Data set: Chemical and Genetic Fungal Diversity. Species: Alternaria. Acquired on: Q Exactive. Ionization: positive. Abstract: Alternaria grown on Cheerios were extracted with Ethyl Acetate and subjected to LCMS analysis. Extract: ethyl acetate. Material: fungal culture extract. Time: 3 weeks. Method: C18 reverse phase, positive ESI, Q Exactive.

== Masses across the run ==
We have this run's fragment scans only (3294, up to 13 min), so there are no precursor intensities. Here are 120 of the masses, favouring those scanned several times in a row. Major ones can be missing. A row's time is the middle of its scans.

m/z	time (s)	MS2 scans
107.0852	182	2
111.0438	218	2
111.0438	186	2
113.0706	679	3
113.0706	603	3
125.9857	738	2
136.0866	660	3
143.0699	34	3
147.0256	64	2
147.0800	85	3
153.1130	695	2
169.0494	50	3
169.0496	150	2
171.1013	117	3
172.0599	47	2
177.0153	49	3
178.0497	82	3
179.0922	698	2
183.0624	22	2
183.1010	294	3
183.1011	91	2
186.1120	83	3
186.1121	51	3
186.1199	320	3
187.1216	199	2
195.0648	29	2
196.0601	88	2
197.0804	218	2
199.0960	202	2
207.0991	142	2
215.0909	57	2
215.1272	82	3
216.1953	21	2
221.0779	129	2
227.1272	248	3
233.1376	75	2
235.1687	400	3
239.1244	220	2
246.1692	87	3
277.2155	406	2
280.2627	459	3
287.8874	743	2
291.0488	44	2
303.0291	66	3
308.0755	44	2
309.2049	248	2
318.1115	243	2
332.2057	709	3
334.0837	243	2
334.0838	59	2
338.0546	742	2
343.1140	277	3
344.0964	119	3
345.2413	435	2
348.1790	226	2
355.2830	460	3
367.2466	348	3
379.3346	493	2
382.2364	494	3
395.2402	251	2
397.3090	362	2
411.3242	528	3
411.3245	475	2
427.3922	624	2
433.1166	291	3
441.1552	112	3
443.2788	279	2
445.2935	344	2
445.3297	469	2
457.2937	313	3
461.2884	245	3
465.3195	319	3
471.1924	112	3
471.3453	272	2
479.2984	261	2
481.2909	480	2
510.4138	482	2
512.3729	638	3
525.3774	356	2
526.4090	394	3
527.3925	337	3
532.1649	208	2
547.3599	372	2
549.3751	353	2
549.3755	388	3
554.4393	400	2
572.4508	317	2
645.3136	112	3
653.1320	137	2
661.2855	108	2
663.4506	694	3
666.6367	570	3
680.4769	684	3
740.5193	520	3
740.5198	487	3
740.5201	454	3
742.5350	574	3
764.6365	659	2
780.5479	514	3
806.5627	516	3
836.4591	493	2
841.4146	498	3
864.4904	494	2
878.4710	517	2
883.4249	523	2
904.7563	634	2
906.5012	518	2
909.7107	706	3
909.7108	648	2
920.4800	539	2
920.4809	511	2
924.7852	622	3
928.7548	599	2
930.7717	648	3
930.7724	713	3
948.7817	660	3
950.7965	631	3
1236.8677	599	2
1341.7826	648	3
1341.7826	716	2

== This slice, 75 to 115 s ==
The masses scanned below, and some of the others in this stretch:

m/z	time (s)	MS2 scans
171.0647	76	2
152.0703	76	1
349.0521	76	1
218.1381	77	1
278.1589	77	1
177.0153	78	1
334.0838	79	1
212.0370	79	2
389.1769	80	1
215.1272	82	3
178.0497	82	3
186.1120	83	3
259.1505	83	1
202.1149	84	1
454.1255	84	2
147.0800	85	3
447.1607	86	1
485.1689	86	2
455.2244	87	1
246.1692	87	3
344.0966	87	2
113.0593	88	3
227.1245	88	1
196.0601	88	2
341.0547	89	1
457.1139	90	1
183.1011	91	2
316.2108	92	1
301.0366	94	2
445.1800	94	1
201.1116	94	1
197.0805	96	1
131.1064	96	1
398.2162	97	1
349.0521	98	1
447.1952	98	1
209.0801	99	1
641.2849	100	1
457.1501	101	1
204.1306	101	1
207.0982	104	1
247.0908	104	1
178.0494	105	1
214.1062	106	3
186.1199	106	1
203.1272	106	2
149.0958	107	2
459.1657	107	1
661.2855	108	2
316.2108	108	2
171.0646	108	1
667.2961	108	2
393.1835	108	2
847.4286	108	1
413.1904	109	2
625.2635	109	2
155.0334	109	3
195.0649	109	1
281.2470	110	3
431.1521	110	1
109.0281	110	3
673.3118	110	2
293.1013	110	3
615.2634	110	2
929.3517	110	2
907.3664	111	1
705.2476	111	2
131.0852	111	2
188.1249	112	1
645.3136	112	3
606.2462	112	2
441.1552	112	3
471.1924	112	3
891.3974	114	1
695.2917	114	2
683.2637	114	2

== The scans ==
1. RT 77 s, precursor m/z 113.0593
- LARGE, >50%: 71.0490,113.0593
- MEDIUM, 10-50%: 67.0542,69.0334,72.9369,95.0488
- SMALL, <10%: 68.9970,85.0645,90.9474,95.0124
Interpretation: The ion is C6H9O2+. (p = 1.00).
Annotated peaks: 67.0542 C5H7+; 68.9970 C3HO2+; 69.0334 C4H5O+; 71.0490 C4H7O+; 85.0645 C5H9O+; 95.0488 C6H7O+; 113.0593 precursor

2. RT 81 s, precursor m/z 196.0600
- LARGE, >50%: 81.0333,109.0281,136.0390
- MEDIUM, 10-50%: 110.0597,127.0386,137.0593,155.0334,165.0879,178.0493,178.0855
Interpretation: The ion is C9H10NO4+. (p = 0.97).
Annotated peaks: 81.0333 C5H5O+; 109.0281 C6H5O2+; 110.0597 C6H8NO+; 127.0386 C6H7O3+; 136.0390 C7H6NO2+; 137.0593 C8H9O2+; 155.0334 C7H7O4+; 178.0493 C9H8NO3+

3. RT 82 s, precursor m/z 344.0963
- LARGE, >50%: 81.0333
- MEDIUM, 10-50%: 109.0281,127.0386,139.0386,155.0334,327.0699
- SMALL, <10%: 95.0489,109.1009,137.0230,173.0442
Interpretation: Likely formula C14H14O9 ([M+NH4]+, ion C14H18NO9+). (p = 0.74).
Annotated peaks: 81.0333 C5H5O+; 95.0489 C6H7O+; 109.0281 C6H5O2+; 109.1009 C8H13+; 127.0386 C6H7O3+; 137.0230 C7H5O3+; 139.0386 C7H7O3+; 155.0334 C7H7O4+; 173.0442 C7H9O5+; 327.0699 C14H15O9+

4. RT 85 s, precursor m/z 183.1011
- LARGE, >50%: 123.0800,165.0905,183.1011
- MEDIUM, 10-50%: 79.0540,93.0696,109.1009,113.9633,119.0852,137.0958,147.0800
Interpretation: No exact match. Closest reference: Dihydroactinidiolide, CC1(C)CCCC2(C)OC(=O)C=C12 ([M+H]+ 181.1223), shifted by +1.9793 (+O -CH2). That gives C10H14O3 ([M+H]+). The link is tentative.
Annotated peaks: 79.0540 C6H7+; 93.0696 C7H9+; 109.1009 C8H13+; 119.0852 C9H11+; 123.0800 C8H11O+; 137.0958 C9H13O+; 147.0800 C10H11O+; 165.0905 C10H13O2+; 183.1011 precursor

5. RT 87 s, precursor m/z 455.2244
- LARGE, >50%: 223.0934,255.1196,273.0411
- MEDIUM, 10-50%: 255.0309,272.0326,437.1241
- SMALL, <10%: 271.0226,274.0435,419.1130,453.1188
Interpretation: Tentative composition C21H36NaO9+. (p = 0.51).
Annotated peaks: 223.0934 C10H16NaO4+; 255.1196 C11H20NaO5+

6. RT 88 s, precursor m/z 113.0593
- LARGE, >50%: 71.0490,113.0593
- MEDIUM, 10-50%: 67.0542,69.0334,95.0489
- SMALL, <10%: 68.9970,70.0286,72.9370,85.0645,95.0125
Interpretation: The ion is C6H9O2+. (p = 1.00).
Annotated peaks: 67.0542 C5H7+; 68.9970 C3HO2+; 69.0334 C4H5O+; 71.0490 C4H7O+; 85.0645 C5H9O+; 95.0489 C6H7O+; 113.0593 precursor

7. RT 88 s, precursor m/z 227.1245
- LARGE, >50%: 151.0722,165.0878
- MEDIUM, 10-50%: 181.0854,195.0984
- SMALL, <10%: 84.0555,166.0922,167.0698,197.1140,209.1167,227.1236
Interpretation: Neutral losses: CH4O to 195.0984. Candidate ion formulas, none certain: C10H20NaO4+ 0.09. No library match.

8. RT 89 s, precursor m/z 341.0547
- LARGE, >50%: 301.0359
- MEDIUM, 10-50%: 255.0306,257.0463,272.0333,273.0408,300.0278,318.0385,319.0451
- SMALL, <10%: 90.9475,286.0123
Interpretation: Likely iron adduct ion: FeC13H19NO6+. (p = 0.79)

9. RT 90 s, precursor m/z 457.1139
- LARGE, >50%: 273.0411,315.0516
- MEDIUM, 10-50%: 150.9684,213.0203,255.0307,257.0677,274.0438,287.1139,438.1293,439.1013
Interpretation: Formula: undetermined. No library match.

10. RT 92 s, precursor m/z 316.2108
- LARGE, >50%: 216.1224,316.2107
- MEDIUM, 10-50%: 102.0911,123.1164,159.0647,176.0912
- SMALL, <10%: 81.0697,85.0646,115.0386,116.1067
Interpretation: Tentatively COC(=O)CCC(=O)OCCN1C(C)(C)CC(O)CC1(C)C (C16H29NO5, [M+H]+). (p = 0.63).
Annotated peaks: 81.0697 C6H9+; 85.0646 C5H9O+; 102.0911 C5H12NO+; 115.0386 C5H7O3+; 116.1067 C6H14NO+; 123.1164 C9H15+; 159.0647 C7H11O4+; 176.0912 C7H14NO4+; 216.1224 C10H18NO4+; 316.2107 precursor
Candidates for C16H29NO5 [M+H]+, with the chance of each: 63% COC(=O)CCC(=O)OCCN1C(C)(C)CC(O)CC1(C)C; 6% C=C(CC(=O)OC)OOCCN1C(C)(C)CC(O)CC1(C)C; 3% COC(=O)CCC(=O)OCCN1C(C)(C)CCC(O)C1(C)C; 28% not listed

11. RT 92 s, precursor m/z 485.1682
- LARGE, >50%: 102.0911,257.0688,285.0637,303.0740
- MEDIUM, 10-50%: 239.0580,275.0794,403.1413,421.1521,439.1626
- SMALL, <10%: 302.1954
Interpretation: Neutral losses: CH2O2 to 439.1626, CH2O2 + H2O to 421.1521. Fragments with one fitting formula: 102.0911 C5H12NO+. Candidate ion formulas, none certain: C20H29N4O8S+ 0.23. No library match.

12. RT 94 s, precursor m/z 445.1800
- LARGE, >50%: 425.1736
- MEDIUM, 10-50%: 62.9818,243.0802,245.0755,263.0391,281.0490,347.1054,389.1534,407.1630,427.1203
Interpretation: Neutral losses: HF to 425.1736. Formula: undetermined. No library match.

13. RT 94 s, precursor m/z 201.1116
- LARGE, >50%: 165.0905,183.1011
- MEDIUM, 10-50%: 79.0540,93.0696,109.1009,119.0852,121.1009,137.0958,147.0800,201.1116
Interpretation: The ion is C10H17O4+. (p = 1.00).
Annotated peaks: 79.0540 C6H7+; 93.0696 C7H9+; 109.1009 C8H13+; 119.0852 C9H11+; 137.0958 C9H13O+; 147.0800 C10H11O+; 165.0905 C10H13O2+; 183.1011 C10H15O3+; 201.1116 precursor

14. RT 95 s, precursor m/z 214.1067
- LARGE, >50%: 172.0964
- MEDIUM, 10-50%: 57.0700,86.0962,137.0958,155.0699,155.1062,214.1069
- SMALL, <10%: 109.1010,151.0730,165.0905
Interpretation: The ion is C10H16NO4+. (p = 1.00).
Annotated peaks: 57.0700 C4H9+; 86.0962 C5H12N+; 109.1010 C8H13+; 137.0958 C9H13O+; 155.0699 C8H11O3+; 155.1062 C9H15O2+; 172.0964 C8H14NO3+; 214.1069 precursor

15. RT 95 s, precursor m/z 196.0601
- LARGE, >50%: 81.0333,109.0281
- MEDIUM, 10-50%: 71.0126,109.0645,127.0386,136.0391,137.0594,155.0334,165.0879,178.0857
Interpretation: The ion is C9H10NO4+. (p = 0.97).
Annotated peaks: 71.0126 C3H3O2+; 81.0333 C5H5O+; 109.0281 C6H5O2+; 109.0645 C7H9O+; 127.0386 C6H7O3+; 136.0391 C7H6NO2+; 137.0594 C8H9O2+; 155.0334 C7H7O4+

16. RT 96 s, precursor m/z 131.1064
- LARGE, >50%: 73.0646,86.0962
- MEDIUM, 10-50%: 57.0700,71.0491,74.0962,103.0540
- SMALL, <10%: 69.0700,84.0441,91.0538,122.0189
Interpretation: Fragments with one fitting formula: 86.0962 C5H12N+, 74.0962 C4H12N+, 73.0646 C4H9O+, 71.0491 C4H7O+, 69.0700 C5H9+, 57.0700 C4H9+. Possible markers: 86.0962 (leucine or isoleucine immonium). Formula: undetermined. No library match.

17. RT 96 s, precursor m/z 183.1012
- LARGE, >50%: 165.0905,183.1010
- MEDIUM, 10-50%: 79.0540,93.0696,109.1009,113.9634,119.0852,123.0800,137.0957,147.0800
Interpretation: The ion is C10H15O3+. (p = 1.00).
Annotated peaks: 79.0540 C6H7+; 93.0696 C7H9+; 109.1009 C8H13+; 119.0852 C9H11+; 123.0800 C8H11O+; 137.0957 C9H13O+; 147.0800 C10H11O+; 165.0905 C10H13O2+; 183.1010 precursor

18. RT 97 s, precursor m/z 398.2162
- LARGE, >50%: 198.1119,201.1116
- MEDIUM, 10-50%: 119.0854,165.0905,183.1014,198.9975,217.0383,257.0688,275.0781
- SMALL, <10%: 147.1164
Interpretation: Tentative composition C20H32NO7+. (p = 0.51).
Annotated peaks: 119.0854 C9H11+; 147.1164 C11H15+; 165.0905 C10H13O2+; 183.1014 C10H15O3+; 198.1119 C10H16NO3+; 201.1116 C10H17O4+

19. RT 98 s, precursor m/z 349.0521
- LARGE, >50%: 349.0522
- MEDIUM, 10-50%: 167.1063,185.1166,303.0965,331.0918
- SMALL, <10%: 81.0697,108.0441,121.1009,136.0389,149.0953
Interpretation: Tentative composition C14H14NaO9+. This ion alone may not settle the call.

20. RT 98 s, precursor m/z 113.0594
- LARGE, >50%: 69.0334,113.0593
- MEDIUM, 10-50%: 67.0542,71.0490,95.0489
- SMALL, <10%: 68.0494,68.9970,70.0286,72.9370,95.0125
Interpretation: The ion is C6H9O2+. (p = 1.00).
Annotated peaks: 67.0542 C5H7+; 68.9970 C3HO2+; 69.0334 C4H5O+; 71.0490 C4H7O+; 95.0489 C6H7O+; 113.0593 precursor
Candidates for C6H10O3 [M+H-H2O]+, with the chance of each: 14% (Hydroxyethyl)methacrylate, C=C(C)C(=O)OCCO; 86% not listed

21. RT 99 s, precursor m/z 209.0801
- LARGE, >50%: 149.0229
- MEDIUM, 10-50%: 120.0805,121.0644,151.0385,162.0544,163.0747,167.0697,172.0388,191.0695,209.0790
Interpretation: Level 4: C11H13O4+.
Annotated peaks: 121.0644 C8H9O+; 149.0229 C8H5O3+; 151.0385 C8H7O3+; 163.0747 C10H11O2+; 167.0697 C9H11O3+; 191.0695 C11H11O3+; 209.0790 precursor

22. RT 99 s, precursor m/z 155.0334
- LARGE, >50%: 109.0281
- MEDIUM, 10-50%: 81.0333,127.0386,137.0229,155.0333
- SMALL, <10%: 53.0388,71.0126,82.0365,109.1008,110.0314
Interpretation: The ion is C7H7O4+. (p = 1.00).
Annotated peaks: 53.0388 C4H5+; 71.0126 C3H3O2+; 81.0333 C5H5O+; 109.0281 C6H5O2+; 127.0386 C6H7O3+; 137.0229 C7H5O3+; 155.0333 precursor

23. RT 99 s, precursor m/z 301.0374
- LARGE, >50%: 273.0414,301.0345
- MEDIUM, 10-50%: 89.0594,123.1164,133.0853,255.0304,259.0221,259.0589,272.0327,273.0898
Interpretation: Fragments with one fitting formula: 89.0594 C4H9O2+. Possible markers: 89.0594 (polyethylene glycol unit). Formula: undetermined. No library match.

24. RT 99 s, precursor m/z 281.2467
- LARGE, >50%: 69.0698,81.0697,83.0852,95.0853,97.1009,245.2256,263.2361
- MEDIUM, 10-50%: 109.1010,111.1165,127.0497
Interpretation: The ion is C18H33O2+. (p = 1.00). Likely class: Fatty Acyls.
Annotated peaks: 69.0698 C5H9+; 81.0697 C6H9+; 83.0852 C6H11+; 95.0853 C7H11+; 97.1009 C7H13+; 109.1010 C8H13+; 111.1165 C8H15+; 245.2256 C18H29+; 263.2361 C18H31O+

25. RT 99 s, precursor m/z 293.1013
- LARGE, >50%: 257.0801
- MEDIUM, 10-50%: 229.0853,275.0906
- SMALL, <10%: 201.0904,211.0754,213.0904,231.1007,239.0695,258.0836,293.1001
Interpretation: Level 3: C15H16O6 | [M+H]+ | Altenuene or isomer | COc1cc(O)c2c(c1)C1=CC(O)C(O)CC1(C)OC2=O. Class: Benzopyrans.
Annotated peaks: 201.0904 C13H13O2+; 211.0754 C14H11O2+; 213.0904 C14H13O2+; 229.0853 C14H13O3+; 231.1007 C14H15O3+; 239.0695 C15H11O3+; 257.0801 C15H13O4+; 275.0906 C15H15O5+; 293.1001 precursor

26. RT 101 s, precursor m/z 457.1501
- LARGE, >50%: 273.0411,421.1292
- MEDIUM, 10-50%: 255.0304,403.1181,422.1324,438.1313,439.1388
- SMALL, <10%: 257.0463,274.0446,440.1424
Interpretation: Neutral losses: H2O to 439.1388, 2 H2O to 421.1292, 3 H2O to 403.1181. Formula: undetermined. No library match.

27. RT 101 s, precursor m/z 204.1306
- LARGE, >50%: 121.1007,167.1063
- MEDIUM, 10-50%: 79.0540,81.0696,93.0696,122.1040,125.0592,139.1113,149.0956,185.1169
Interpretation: Likely formula C10H18O4 ([M+H]+, ion C10H19O4+). The selected precursor is its M+1 isotope peak. (p = 0.85)

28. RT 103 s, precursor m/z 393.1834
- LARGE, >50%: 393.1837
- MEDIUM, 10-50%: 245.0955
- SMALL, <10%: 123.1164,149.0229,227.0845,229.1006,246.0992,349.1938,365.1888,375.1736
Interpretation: Neutral losses: CO2 to 349.1938. Candidate ion formulas, none certain: C28H25O2+ 0.63; C20H29N2O4S+ 0.36. If C28H25O2+: peaks explained: 375.1736 C28H23O+, 365.1888 C27H25O+, 349.1938 C27H25+, 245.0955 C18H13O+, 229.1006 C18H13+, 227.0845 C18H11+, 123.1164 C9H15+. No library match.

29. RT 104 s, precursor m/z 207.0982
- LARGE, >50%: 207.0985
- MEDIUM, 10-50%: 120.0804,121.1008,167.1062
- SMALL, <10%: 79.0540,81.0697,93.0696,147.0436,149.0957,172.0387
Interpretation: Fragments with one fitting formula: 93.0696 C7H9+, 81.0697 C6H9+, 79.0540 C6H7+. Formula: undetermined. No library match.

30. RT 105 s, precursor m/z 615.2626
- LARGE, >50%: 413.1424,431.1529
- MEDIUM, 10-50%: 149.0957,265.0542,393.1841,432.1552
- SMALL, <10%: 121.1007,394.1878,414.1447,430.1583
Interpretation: Fragments with one fitting formula: 149.0957 C10H13O+. Formula: undetermined. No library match.

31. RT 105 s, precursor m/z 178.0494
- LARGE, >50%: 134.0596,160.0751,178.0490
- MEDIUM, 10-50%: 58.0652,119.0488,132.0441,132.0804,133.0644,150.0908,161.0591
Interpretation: Likely formula C9H7NO3 ([M+H]+, ion C9H8NO3+).

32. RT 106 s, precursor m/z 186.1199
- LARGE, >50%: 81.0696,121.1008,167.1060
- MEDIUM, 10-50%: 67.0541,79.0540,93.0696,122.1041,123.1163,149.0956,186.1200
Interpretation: Likely formula C10H16O3 ([M+H]+, ion C10H17O3+). The selected precursor is its M+1 isotope peak. (p = 0.88)

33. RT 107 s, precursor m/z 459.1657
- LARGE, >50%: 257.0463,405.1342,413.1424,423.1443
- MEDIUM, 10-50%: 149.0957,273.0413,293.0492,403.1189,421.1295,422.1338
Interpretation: Neutral losses: 2 H2O to 423.1443, 3 H2O to 405.1342. Fragments with one fitting formula: 149.0957 C10H13O+. Formula: undetermined. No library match.

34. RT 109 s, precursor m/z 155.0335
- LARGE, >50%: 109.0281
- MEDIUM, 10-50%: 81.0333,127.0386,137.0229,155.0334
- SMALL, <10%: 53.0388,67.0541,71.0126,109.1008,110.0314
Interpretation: The ion is C7H7O4+. (p = 1.00).
Annotated peaks: 53.0388 C4H5+; 71.0126 C3H3O2+; 81.0333 C5H5O+; 109.0281 C6H5O2+; 127.0386 C6H7O3+; 137.0229 C7H5O3+; 155.0334 precursor

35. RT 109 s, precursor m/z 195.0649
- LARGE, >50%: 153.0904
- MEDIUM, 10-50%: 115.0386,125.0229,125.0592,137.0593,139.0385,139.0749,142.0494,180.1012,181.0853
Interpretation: Likely formula C10H10O4 ([M+H]+, ion C10H11O4+). (p = 0.80).
Annotated peaks: 115.0386 C5H7O3+; 125.0229 C6H5O3+; 125.0592 C7H9O2+; 137.0593 C8H9O2+; 139.0385 C7H7O3+; 139.0749 C8H11O2+

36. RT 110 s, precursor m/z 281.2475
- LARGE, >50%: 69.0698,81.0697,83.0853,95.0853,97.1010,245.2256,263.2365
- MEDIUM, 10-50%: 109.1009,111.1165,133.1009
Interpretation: The ion is C18H33O2+. (p = 1.00). Likely class: Fatty Acyls.
Annotated peaks: 69.0698 C5H9+; 81.0697 C6H9+; 83.0853 C6H11+; 95.0853 C7H11+; 97.1010 C7H13+; 109.1009 C8H13+; 111.1165 C8H15+; 133.1009 C10H13+; 245.2256 C18H29+; 263.2365 C18H31O+

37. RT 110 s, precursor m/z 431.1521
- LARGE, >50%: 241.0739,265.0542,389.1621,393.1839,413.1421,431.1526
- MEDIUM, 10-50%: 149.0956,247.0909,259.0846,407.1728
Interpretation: Neutral losses: H2O to 413.1421. Fragments with one fitting formula: 149.0956 C10H13O+. Formula: undetermined. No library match.

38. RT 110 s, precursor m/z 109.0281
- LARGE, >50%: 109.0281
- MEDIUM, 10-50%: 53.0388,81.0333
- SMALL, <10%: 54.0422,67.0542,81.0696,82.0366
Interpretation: The ion is C6H5O2+. (p = 1.00).
Annotated peaks: 53.0388 C4H5+; 81.0333 C5H5O+; 109.0281 precursor

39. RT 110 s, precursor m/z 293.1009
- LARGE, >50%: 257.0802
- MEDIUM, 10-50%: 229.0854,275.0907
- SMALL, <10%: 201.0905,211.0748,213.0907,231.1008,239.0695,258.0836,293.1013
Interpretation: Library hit: Altenuene; C15H16O6; [M+H]+; COc1cc(O)c2c(c1)C1=CC(O)C(O)CC1(C)OC2=O. Belongs to Benzopyrans.
Annotated peaks: 201.0905 C13H13O2+; 211.0748 C14H11O2+; 213.0907 C14H13O2+; 229.0854 C14H13O3+; 231.1008 C14H15O3+; 239.0695 C15H11O3+; 257.0802 C15H13O4+; 275.0907 C15H15O5+; 293.1013 precursor

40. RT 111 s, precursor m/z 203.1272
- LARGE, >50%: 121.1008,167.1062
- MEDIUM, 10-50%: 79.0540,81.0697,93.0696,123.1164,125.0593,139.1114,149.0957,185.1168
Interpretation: The ion is C10H19O4+. (p = 1.00).
Annotated peaks: 79.0540 C6H7+; 81.0697 C6H9+; 93.0696 C7H9+; 123.1164 C9H15+; 125.0593 C7H9O2+; 139.1114 C9H15O+; 149.0957 C10H13O+; 167.1062 C10H15O2+; 185.1168 C10H17O3+

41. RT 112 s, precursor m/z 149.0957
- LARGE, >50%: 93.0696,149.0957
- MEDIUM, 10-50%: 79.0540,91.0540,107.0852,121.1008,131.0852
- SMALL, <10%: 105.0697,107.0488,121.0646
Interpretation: The ion is C10H13O+. (p = 1.00).
Annotated peaks: 79.0540 C6H7+; 91.0540 C7H7+; 93.0696 C7H9+; 105.0697 C8H9+; 107.0488 C7H7O+; 107.0852 C8H11+; 121.0646 C8H9O+; 131.0852 C10H11+; 149.0957 precursor

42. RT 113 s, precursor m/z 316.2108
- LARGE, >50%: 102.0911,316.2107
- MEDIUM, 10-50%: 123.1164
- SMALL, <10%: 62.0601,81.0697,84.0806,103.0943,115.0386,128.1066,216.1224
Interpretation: Likely formula C16H29NO5 ([M+H]+, ion C16H30NO5+). (p = 0.91). Likely class: Fatty Acyls.
Annotated peaks: 62.0601 C2H8NO+; 81.0697 C6H9+; 102.0911 C5H12NO+; 115.0386 C5H7O3+; 123.1164 C9H15+; 316.2107 precursor
Candidates for C16H29NO5 [M+H]+, with the chance of each: 11% COC(=O)CCC(=O)OCCN1C(C)(C)CC(O)CC1(C)C; 3% CC1(C)CC(OC(=O)CCCC(=O)O)CC(C)(C)N1CCO (in silico); 3% COC(=O)CCC(=O)OC1CC(C)(C)N(CCO)C(C)(C)C1 (in silico); 83% not listed

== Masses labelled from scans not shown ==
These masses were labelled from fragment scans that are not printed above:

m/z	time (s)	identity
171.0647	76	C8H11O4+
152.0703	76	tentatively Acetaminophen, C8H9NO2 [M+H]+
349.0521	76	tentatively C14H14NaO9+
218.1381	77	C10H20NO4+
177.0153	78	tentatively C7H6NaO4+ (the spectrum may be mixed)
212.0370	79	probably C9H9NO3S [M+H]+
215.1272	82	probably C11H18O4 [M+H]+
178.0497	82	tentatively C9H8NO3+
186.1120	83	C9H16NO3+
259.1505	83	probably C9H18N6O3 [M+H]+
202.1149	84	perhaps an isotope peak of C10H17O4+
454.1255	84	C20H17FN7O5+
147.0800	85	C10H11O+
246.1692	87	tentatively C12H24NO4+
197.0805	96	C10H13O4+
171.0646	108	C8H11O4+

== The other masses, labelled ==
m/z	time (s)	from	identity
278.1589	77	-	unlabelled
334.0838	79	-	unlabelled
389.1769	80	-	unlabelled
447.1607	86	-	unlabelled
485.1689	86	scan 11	unlabelled
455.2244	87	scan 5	tentatively C21H36NaO9+
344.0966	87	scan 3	probably C14H14O9 [M+NH4]+
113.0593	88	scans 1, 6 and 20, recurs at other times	C6H9O2+ (perhaps background, or a peak's tail)
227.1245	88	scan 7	unlabelled
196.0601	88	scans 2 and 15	C9H10NO4+
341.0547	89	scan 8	probably an iron adduct ion
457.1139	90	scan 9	unlabelled
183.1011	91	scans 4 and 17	probably C10H14O3 [M+H]+
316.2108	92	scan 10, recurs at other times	tentatively COC(=O)CCC(=O)OCCN1C(C)(C)CC(O)CC1(C)C, C16H29NO5 [M+H]+, usually a lab contaminant (perhaps background, or a peak's tail)
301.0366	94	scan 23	unlabelled
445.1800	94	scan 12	unlabelled
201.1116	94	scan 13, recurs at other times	C10H17O4+ (perhaps background, or a peak's tail)
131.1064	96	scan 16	unlabelled
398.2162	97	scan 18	tentatively C20H32NO7+
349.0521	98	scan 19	tentatively C14H14NaO9+
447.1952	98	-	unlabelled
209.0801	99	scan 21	C11H13O4+
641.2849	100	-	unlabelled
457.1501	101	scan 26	unlabelled
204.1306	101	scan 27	perhaps an isotope peak of C10H19O4+
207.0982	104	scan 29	unlabelled
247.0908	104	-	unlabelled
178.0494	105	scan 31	probably C9H7NO3 [M+H]+
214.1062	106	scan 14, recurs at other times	C10H16NO4+ (perhaps background, or a peak's tail)
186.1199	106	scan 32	perhaps an isotope peak of C10H17O3+
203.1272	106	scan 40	C10H19O4+
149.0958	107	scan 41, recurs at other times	C10H13O+ (perhaps background, or a peak's tail)
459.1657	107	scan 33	unlabelled
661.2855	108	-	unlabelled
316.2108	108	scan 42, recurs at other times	probably C16H29NO5 [M+H]+ (perhaps background, or a peak's tail)
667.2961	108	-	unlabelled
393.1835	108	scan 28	unlabelled
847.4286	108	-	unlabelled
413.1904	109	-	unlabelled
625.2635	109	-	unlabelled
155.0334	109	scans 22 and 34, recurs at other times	C7H7O4+ (perhaps background, or a peak's tail)
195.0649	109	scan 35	probably C10H10O4 [M+H]+
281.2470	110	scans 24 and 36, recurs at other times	C18H33O2+ (perhaps background, or a peak's tail)
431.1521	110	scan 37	unlabelled
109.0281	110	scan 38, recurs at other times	C6H5O2+ (perhaps background, or a peak's tail)
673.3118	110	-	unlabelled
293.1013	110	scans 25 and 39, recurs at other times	putatively Altenuene, C15H16O6 [M+H]+ (perhaps background, or a peak's tail)
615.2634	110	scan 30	unlabelled
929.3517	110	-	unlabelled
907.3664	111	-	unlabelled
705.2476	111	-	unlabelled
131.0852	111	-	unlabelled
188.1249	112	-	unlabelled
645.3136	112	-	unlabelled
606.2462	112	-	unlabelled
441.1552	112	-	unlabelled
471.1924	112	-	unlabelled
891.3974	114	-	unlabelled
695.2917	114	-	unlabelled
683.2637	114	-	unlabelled